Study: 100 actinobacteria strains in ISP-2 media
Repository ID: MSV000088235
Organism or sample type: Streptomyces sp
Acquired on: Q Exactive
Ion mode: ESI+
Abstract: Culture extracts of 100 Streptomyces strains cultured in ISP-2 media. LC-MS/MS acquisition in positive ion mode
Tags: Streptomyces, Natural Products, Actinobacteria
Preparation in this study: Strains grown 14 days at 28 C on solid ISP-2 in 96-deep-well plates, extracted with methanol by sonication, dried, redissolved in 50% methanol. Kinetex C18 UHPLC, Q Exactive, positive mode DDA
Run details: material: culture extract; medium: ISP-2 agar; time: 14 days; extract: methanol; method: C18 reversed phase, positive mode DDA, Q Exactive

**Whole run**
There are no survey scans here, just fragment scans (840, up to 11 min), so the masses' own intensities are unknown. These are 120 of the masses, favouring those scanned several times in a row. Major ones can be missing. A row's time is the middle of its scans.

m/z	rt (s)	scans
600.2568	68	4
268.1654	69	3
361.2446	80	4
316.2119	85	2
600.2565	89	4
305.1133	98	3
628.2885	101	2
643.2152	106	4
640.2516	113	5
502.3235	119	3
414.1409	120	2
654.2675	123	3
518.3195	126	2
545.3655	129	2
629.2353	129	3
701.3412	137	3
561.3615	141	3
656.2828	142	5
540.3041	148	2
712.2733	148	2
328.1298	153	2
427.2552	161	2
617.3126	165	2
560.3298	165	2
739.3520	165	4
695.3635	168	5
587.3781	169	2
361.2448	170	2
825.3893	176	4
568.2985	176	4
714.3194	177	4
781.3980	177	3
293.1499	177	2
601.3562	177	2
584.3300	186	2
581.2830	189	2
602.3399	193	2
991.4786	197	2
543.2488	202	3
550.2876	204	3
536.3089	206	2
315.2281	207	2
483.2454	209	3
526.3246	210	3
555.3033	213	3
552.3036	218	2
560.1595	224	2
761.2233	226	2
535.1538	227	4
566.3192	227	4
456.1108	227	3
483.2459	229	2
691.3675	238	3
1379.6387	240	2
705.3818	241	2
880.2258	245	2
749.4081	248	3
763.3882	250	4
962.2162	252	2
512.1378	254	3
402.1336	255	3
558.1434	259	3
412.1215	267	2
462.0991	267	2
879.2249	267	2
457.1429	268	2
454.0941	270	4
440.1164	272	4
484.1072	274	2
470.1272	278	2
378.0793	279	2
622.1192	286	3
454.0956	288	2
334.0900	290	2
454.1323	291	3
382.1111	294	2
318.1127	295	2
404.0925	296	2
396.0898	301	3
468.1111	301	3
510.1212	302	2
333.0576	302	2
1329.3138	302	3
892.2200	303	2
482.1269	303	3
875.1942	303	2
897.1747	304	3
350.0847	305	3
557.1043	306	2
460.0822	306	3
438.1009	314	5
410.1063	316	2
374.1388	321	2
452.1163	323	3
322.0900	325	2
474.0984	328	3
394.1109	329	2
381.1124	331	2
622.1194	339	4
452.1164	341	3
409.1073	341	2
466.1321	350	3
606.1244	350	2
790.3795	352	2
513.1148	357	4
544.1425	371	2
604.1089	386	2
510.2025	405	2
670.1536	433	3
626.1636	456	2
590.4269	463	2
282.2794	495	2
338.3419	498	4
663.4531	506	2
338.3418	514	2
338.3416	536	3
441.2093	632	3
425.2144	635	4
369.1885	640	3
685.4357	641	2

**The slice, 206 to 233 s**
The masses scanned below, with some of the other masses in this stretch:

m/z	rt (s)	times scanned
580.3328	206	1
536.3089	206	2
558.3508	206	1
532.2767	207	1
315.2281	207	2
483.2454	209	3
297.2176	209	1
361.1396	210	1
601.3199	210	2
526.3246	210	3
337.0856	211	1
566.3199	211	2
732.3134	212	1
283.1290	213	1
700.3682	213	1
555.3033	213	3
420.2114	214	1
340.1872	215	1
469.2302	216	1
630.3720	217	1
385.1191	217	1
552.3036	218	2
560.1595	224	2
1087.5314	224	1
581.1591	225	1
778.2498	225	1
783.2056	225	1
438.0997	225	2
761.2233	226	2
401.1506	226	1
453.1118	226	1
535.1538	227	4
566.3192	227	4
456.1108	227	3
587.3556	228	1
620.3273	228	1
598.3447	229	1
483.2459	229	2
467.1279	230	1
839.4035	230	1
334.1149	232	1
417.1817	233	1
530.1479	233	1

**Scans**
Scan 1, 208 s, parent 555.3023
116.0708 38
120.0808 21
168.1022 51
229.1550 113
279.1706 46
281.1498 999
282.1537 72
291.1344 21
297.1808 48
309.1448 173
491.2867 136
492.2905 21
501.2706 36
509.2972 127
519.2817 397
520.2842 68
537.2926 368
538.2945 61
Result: Precursor loses H2O to 537.2926, 2 H2O to 519.2817, CH2O2 to 509.2972, CH2O2 + H2O to 491.2867. Ranked ion formulas (unconfirmed): C26H43N4O9+, score 0.74. The first would be C26H42N4O9 as [M+H]+. Assuming C26H43N4O9+: fragment formulas: 537.2926 C26H41N4O8+, 519.2817 C26H39N4O7+, 509.2972 C25H41N4O7+, 491.2867 C25H39N4O6+, 309.1448 C15H21N2O5+, 297.1808 C15H25N2O4+, 281.1498 C14H21N2O4+, 279.1706 C15H23N2O3+, 229.1550 C11H21N2O3+, 168.1022 C9H14NO2+.

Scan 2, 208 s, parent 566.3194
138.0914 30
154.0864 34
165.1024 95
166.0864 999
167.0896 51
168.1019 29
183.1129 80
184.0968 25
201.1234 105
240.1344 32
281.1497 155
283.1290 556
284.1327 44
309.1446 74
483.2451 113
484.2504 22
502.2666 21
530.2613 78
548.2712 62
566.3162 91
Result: Ion formula probably C27H44N5O8+. This ion alone may not settle the call.
Assigned peaks:
  165.1024 C9H13N2O+
  166.0864 C9H12NO2+
  183.1129 C9H15N2O2+
  201.1234 C9H17N2O3+
  281.1497 C14H21N2O4+
  283.1290 C13H19N2O5+
  309.1446 C15H21N2O5+
  483.2451 C22H35N4O8+
  566.3162 precursor

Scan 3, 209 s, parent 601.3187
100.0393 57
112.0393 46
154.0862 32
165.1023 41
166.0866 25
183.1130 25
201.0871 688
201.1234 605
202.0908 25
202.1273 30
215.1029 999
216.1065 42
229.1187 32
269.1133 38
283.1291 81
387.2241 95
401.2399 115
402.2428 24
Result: Likely formula C26H44N6O10 ([M+H]+, ion C26H45N6O10+). Likely class: Macrolactams.
Assigned peaks:
  100.0393 C4H6NO2+
  112.0393 C5H6NO2+
  165.1023 C9H13N2O+
  201.0871 C8H13N2O4+
  201.1234 C9H17N2O3+
  215.1029 C9H15N2O4+
  283.1291 C13H19N2O5+
  387.2241 C17H31N4O6+
  401.2399 C18H33N4O6+

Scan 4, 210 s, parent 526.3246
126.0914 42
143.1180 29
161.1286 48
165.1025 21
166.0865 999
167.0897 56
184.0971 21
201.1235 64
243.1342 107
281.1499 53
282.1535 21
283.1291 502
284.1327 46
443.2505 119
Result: Likely formula C25H43N5O7 ([M+H]+, ion C25H44N5O7+).
Assigned peaks:
  126.0914 C7H12NO+
  161.1286 C7H17N2O2+
  166.0865 C9H12NO2+
  201.1235 C9H17N2O3+
  243.1342 C11H19N2O4+
  281.1499 C14H21N2O4+
  283.1291 C13H19N2O5+
  443.2505 C20H35N4O7+

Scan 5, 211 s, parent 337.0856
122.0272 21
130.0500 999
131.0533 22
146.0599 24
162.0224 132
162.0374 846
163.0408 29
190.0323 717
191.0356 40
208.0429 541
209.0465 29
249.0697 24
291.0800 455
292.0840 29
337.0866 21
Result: Likely formula C15H16N2O5S ([M+H]+, ion C15H17N2O5S+). Likely class: Carboxylic acids and derivatives.
Assigned peaks:
  130.0500 C5H8NO3+
  162.0224 C5H8NO3S+
  162.0374 C9H8NS+
  190.0323 C10H8NOS+
  208.0429 C10H10NO2S+
  291.0800 C14H15N2O3S+
  337.0866 precursor

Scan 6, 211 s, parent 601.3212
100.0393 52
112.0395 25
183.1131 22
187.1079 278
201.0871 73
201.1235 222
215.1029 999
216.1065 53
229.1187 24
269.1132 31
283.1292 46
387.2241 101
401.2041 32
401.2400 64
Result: Likely formula C26H44N6O10 ([M+H]+, ion C26H45N6O10+). Likely class: Macrolactams.
Assigned peaks:
  100.0393 C4H6NO2+
  187.1079 C8H15N2O3+
  201.0871 C8H13N2O4+
  201.1235 C9H17N2O3+
  215.1029 C9H15N2O4+
  283.1292 C13H19N2O5+
  387.2241 C17H31N4O6+
  401.2400 C18H33N4O6+

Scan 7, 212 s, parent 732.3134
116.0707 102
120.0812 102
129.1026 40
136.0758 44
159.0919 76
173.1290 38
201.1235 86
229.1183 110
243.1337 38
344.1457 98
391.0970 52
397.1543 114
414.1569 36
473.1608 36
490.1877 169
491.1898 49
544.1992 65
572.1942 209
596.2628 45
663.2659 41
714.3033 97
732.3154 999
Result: Precursor loses H2O to 714.3033. Low-mass fragments fit 173.1290 C8H17N2O2+, 159.0919 C10H11N2+, 136.0758 C8H10NO+, 129.1026 C6H13N2O+, 120.0812 C8H10N+, 116.0707 C5H10NO2+. Commonly read as 159.0919 (tryptophan immonium), 136.0758 (tyrosine immonium), 120.0812 (phenylalanine immonium), though other structures fit.

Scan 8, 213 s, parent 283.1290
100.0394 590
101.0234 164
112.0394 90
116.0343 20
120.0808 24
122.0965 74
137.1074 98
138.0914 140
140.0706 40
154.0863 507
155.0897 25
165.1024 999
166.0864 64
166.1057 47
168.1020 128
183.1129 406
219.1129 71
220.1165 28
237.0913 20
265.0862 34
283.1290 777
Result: The ion is C13H19N2O5+.
Assigned peaks:
  100.0394 C4H6NO2+
  101.0234 C4H5O3+
  112.0394 C5H6NO2+
  122.0965 C8H12N+
  137.1074 C8H13N2+
  138.0914 C8H12NO+
  154.0863 C8H12NO2+
  165.1024 C9H13N2O+
  166.0864 C9H12NO2+
  168.1020 C9H14NO2+
  183.1129 C9H15N2O2+
  219.1129 C12H15N2O2+
  283.1290 precursor

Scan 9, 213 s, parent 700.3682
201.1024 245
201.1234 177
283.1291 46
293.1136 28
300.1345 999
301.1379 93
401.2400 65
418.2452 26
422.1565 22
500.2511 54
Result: No confident match or formula.

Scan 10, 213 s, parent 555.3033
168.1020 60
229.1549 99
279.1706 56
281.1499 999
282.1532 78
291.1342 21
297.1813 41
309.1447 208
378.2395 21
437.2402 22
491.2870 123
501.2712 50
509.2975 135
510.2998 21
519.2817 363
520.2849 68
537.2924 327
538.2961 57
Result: Ion formula probably C26H43N4O9+. This ion alone may not settle the call.
Assigned peaks:
  168.1020 C9H14NO2+
  229.1549 C11H21N2O3+
  279.1706 C15H23N2O3+
  281.1499 C14H21N2O4+
  297.1813 C15H25N2O4+
  309.1447 C15H21N2O5+
  491.2870 C25H39N4O6+
  501.2712 C26H37N4O6+
  509.2975 C25H41N4O7+
  519.2817 C26H39N4O7+
  537.2924 C26H41N4O8+

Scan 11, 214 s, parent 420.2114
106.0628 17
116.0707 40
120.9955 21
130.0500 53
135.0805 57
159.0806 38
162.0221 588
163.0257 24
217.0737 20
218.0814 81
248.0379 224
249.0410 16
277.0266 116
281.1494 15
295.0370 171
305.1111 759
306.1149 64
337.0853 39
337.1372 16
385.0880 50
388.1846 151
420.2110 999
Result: Precursor loses CH4O to 388.1846. Low-mass fragments fit 135.0805 C9H11O+, 130.0500 C5H8NO3+, 116.0707 C5H10NO2+.

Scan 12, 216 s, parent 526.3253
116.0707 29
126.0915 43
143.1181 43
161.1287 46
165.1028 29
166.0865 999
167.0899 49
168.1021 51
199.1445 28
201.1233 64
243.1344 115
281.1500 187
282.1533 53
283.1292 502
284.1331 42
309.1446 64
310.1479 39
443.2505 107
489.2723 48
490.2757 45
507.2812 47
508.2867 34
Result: Ion formula probably C25H44N5O7+.
Assigned peaks:
  126.0915 C7H12NO+
  143.1181 C7H15N2O+
  161.1287 C7H17N2O2+
  166.0865 C9H12NO2+
  168.1021 C9H14NO2+
  201.1233 C9H17N2O3+
  243.1344 C11H19N2O4+
  281.1500 C14H21N2O4+
  283.1292 C13H19N2O5+
  309.1446 C15H21N2O5+
  443.2505 C20H35N4O7+

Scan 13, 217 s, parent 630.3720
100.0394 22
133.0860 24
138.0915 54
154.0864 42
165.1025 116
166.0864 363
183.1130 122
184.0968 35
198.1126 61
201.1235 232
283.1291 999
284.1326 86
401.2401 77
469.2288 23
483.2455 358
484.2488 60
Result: Low-mass fragments fit 166.0864 C9H12NO2+, 165.1025 C9H13N2O+, 138.0915 C8H12NO+. Ranked ion formulas (unconfirmed): C29H52N5O10+, score 0.45.

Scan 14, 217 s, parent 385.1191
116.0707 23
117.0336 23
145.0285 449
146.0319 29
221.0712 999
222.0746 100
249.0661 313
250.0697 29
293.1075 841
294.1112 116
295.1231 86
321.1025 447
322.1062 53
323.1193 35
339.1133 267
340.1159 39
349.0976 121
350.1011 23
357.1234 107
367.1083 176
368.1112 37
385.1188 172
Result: Precursor loses H2O to 367.1083, 2 H2O to 349.0976, CH2O2 to 339.1133, CH2O2 + H2O to 321.1025. Ranked ion formulas (unconfirmed): C23H17N2O4+, score 0.61. The first would be C23H16N2O4 as [M+H]+. Assuming C23H17N2O4+: fragments: 367.1083 C23H15N2O3+, 357.1234 C22H17N2O3+, 349.0976 C23H13N2O2+, 339.1133 C22H15N2O2+, 321.1025 C22H13N2O+, 295.1231 C21H15N2+, 293.1075 C21H13N2+, 249.0661 C15H9N2O2+, 221.0712 C14H9N2O+, 145.0285 C9H5O2+.

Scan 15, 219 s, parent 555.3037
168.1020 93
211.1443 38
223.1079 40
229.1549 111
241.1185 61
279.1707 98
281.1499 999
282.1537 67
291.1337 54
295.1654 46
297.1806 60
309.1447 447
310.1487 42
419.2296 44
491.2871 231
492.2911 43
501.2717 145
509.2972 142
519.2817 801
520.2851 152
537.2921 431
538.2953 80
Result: Precursor loses 2 H2O to 519.2817, 3 H2O to 501.2717, CH2O2 + H2O to 491.2871. Low-mass fragments fit 168.1020 C9H14NO2+. Ranked ion formulas (unconfirmed): C26H43N4O9+, score 0.10.

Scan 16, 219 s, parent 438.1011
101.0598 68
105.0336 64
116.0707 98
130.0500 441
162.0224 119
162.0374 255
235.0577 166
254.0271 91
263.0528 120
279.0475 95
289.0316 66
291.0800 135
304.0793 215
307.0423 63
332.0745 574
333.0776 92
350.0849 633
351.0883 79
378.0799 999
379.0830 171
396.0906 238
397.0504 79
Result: Precursor loses C2H2O to 396.0906, C2H4O2 to 378.0799. Ranked ion formulas (unconfirmed): C23H20NO6S+, score 0.78. The first would be C23H19NO6S as [M+H]+. Assuming C23H20NO6S+: fragment formulas: 396.0906 C21H18NO5S+, 378.0799 C21H16NO4S+, 350.0849 C20H16NO3S+, 332.0745 C20H14NO2S+, 307.0423 C18H11O3S+, 304.0793 C19H14NOS+, 279.0475 C17H11O2S+, 263.0528 C17H11OS+, 254.0271 C14H8NO2S+, 235.0577 C16H11S+, 162.0374 C9H8NS+, 162.0224 C5H8NO3S+, 130.0500 C5H8NO3+, 116.0707 C5H10NO2+, 105.0336 C7H5O+, 101.0598 C5H9O2+.

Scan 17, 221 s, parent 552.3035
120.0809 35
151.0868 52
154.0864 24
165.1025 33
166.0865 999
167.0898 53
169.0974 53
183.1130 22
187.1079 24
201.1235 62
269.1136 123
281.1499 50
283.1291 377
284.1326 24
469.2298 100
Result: Ion formula probably C26H42N5O8+. This ion alone may not settle the call.
Assigned peaks:
  151.0868 C8H11N2O+
  166.0865 C9H12NO2+
  169.0974 C8H13N2O2+
  201.1235 C9H17N2O3+
  269.1136 C12H17N2O5+
  281.1499 C14H21N2O4+
  283.1291 C13H19N2O5+
  469.2298 C21H33N4O8+

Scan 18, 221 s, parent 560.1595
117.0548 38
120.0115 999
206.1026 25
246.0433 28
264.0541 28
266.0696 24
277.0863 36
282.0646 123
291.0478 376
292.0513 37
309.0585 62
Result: Ranked ion formulas (unconfirmed): C27H30NO10S+, score 0.34.

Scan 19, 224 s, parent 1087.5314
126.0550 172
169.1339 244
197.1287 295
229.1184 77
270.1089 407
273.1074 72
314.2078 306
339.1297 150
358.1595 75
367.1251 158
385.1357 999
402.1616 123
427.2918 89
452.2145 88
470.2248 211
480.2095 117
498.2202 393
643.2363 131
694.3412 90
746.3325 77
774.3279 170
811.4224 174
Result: Low-mass fragments fit 169.1339 C9H17N2O+, 126.0550 C6H8NO2+.

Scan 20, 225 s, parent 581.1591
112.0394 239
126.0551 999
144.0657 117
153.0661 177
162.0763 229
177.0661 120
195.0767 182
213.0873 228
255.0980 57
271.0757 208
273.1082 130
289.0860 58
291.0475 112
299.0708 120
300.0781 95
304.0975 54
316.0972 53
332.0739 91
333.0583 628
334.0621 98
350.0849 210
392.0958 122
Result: Low-mass fragments fit 162.0763 C6H12NO4+, 153.0661 C7H9N2O2+, 144.0657 C6H10NO3+, 126.0551 C6H8NO2+, 112.0394 C5H6NO2+. Ranked ion formulas (unconfirmed): C29H29N2O9S+, score 0.31.

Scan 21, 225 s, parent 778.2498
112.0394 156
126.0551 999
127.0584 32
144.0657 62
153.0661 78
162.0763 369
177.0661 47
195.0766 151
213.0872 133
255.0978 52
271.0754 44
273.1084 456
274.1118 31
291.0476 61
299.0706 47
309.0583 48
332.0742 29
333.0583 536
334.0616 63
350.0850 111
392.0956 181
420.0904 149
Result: Low-mass fragments fit 162.0763 C6H12NO4+, 153.0661 C7H9N2O2+, 144.0657 C6H10NO3+, 126.0551 C6H8NO2+, 112.0394 C5H6NO2+.

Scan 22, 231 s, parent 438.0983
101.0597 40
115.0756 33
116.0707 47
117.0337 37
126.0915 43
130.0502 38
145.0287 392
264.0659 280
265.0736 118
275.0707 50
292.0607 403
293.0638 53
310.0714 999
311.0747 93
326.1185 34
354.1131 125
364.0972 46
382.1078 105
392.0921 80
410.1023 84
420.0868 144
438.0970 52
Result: Precursor loses H2O to 420.0868. Ranked ion formulas (unconfirmed): C26H16NO6+, score 0.77; C21H21NNaO6S+, score 0.18. The first would be C26H15NO6 as [M+H]+. Assuming C26H16NO6+: assigned product ions: 420.0868 C26H14NO5+, 410.1023 C25H16NO5+, 392.0921 C25H14NO4+, 382.1078 C24H16NO4+, 364.0972 C24H14NO3+, 354.1131 C23H16NO3+, 292.0607 C17H10NO4+, 275.0707 C18H11O3+, 264.0659 C16H10NO3+, 145.0287 C9H5O2+.

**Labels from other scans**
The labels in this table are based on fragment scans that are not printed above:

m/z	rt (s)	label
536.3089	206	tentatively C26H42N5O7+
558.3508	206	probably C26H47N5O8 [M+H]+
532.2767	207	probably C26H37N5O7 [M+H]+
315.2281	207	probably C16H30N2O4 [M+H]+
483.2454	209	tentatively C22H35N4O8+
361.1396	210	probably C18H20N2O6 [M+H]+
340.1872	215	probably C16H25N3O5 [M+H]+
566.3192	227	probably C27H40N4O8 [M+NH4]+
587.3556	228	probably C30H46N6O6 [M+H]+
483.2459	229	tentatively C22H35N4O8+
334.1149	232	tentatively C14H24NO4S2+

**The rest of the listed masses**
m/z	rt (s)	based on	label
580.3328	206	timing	probably [M+Na]+ of the molecule that gives 558.3508 (C26H47N5O8)
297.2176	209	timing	probably [M+H-H2O]+ of the molecule that gives 315.2281 (C16H30N2O4)
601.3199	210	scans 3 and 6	probably C26H44N6O10 [M+H]+
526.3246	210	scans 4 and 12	probably C25H43N5O7 [M+H]+
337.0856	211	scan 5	probably C15H16N2O5S [M+H]+
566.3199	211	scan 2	tentatively C27H44N5O8+
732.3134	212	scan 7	unknown
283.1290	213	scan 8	C13H19N2O5+
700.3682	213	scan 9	unknown
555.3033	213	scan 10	tentatively C26H43N4O9+
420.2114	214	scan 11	unknown
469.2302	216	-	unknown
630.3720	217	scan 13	unknown
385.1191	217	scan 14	unknown
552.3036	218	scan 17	tentatively C26H42N5O8+
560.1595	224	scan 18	unknown
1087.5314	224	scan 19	unknown
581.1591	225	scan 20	unknown
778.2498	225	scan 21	unknown
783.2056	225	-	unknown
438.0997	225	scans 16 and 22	unknown
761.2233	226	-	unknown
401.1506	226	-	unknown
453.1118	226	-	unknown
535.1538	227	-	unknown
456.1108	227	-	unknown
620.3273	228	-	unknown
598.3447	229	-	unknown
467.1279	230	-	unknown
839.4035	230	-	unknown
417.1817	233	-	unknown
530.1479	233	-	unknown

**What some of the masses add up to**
- At 206 s, 2 masses probably come from one molecule, C26H47N5O8: 558.3508 [M+H]+ and 580.3328 [M+Na]+.
- At 207 s, 2 masses probably come from one molecule, C16H30N2O4: 315.2281 [M+H]+ and 297.2176 [M+H-H2O]+.